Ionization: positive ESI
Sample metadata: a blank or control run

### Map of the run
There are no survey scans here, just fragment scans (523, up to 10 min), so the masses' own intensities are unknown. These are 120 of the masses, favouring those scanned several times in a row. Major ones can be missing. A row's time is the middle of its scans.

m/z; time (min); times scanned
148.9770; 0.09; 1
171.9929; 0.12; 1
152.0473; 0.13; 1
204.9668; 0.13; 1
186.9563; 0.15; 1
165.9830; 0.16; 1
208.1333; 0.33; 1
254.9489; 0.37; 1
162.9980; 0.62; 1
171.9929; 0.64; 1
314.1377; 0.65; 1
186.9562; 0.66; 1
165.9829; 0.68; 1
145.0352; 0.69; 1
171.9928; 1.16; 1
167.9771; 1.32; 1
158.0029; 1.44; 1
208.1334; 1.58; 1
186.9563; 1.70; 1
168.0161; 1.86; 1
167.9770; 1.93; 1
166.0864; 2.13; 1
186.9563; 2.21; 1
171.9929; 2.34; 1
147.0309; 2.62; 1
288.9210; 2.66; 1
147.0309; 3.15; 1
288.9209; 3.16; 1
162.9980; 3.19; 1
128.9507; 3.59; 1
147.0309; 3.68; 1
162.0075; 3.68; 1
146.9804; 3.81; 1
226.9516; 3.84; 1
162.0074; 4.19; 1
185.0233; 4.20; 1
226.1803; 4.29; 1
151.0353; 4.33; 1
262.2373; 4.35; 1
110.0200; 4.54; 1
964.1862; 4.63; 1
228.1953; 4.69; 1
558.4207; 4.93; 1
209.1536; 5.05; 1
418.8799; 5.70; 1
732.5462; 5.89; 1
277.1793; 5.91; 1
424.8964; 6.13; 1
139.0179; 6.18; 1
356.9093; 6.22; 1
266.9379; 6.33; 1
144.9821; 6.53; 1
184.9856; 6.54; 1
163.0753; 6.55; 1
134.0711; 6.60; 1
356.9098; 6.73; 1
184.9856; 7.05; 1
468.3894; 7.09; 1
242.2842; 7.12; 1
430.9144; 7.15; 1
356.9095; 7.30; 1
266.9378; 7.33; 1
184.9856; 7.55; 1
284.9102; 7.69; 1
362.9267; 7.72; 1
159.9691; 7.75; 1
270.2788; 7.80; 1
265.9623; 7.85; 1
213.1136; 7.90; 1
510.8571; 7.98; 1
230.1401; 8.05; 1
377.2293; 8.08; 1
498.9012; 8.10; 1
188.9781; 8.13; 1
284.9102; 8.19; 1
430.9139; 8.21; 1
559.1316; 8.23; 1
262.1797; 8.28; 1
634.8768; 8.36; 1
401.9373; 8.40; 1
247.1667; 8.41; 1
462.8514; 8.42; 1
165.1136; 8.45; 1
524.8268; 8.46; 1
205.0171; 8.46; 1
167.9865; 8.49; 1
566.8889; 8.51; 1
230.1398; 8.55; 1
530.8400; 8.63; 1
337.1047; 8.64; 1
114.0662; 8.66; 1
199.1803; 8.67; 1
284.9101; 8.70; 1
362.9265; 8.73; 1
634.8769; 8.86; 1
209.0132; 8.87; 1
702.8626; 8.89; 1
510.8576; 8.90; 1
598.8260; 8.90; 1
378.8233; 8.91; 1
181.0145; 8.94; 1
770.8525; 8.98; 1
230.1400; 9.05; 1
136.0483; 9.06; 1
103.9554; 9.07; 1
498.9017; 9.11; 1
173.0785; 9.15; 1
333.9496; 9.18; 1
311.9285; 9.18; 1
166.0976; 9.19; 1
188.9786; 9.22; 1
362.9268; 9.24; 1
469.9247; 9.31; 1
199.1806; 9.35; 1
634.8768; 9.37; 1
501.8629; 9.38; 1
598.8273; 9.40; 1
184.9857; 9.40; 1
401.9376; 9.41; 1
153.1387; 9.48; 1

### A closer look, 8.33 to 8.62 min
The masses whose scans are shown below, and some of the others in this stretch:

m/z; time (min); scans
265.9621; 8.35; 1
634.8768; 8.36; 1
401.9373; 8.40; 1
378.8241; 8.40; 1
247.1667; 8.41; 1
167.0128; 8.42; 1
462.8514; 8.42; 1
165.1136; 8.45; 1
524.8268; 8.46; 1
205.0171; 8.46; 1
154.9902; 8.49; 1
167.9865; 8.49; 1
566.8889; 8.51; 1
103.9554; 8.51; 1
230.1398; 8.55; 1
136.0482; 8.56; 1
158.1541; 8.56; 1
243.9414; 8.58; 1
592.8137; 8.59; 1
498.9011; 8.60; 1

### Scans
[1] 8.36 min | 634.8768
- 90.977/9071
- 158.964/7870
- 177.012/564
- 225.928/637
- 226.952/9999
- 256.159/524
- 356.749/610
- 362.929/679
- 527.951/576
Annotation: Likely salt cluster ion.

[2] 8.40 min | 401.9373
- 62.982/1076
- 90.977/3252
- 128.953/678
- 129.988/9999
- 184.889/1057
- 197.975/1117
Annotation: Likely inorganic or metal-containing ion.

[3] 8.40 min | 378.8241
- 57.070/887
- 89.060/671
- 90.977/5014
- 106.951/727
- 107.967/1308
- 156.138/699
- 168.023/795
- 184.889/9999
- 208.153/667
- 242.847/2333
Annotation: Likely inorganic or metal-containing ion.

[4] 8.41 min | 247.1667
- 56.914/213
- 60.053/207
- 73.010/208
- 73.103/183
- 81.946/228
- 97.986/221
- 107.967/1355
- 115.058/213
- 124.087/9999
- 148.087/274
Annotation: Tentative composition C12H19N6+. This scan alone may not settle the call.
Peak formulas, by exact mass: 124.087 C6H10N3+

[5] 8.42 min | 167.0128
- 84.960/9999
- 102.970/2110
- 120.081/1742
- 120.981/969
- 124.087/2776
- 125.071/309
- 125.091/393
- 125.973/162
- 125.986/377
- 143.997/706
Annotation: Likely calcium adduct ion: CaC5H7N2O2+.

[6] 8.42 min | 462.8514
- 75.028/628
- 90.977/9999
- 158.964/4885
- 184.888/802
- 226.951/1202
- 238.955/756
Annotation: Likely salt cluster ion: C4H8O10Cl2Na6K+.

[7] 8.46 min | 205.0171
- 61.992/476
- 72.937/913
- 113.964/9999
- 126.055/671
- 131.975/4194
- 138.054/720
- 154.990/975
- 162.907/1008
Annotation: Likely inorganic or metal-containing ion.

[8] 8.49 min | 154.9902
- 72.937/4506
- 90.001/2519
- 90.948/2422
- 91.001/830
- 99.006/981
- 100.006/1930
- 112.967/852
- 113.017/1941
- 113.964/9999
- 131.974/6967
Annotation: Likely iron adduct ion: FeC4H7N2O+.

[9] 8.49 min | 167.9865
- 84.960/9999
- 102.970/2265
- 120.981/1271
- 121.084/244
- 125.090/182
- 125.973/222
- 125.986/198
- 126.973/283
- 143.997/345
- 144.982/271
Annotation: Likely inorganic or metal-containing ion.

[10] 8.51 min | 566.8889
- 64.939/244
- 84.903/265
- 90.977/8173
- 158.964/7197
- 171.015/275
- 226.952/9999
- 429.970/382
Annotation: Likely salt cluster ion.

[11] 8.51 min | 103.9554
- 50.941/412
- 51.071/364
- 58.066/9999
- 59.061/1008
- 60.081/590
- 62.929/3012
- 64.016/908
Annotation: Unknown.

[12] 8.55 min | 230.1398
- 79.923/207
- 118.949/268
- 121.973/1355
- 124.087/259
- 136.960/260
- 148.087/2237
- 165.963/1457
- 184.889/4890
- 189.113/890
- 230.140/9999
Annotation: Tentative composition C12H16N5+. This ion alone may not settle the call.

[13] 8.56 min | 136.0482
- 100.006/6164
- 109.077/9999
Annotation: Tentative composition C4H7N3NaO+. This ion alone may not settle the call.

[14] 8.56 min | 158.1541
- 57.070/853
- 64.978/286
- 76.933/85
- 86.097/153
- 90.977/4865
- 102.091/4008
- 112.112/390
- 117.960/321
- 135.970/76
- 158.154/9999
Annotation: Likely formula C9H19NO ([M+H]+, ion C9H20NO+).

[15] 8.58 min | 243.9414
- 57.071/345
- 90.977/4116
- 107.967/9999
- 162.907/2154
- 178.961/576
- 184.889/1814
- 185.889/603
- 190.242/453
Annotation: Likely inorganic or metal-containing ion.

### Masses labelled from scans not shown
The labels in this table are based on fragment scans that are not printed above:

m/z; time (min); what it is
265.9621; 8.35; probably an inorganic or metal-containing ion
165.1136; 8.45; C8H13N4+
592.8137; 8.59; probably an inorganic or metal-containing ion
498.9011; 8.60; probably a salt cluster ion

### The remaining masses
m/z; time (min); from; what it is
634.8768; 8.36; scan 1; probably a salt cluster ion
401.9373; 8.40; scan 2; probably an inorganic or metal-containing ion
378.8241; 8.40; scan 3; probably an inorganic or metal-containing ion
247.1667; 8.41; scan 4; tentatively C12H19N6+
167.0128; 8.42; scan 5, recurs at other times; probably a calcium adduct ion (perhaps background, or a peak's tail)
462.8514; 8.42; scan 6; probably a salt cluster ion
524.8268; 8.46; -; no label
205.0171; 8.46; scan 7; probably an inorganic or metal-containing ion
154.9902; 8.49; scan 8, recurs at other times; probably an iron adduct ion (perhaps background, or a peak's tail)
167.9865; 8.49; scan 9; probably an inorganic or metal-containing ion
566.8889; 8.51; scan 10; probably a salt cluster ion
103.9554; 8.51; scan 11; no label
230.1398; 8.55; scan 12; tentatively C12H16N5+
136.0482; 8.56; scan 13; tentatively C4H7N3NaO+
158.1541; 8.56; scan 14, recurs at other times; probably C9H19NO [M+H]+ (perhaps background, or a peak's tail)
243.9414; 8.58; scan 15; probably an inorganic or metal-containing ion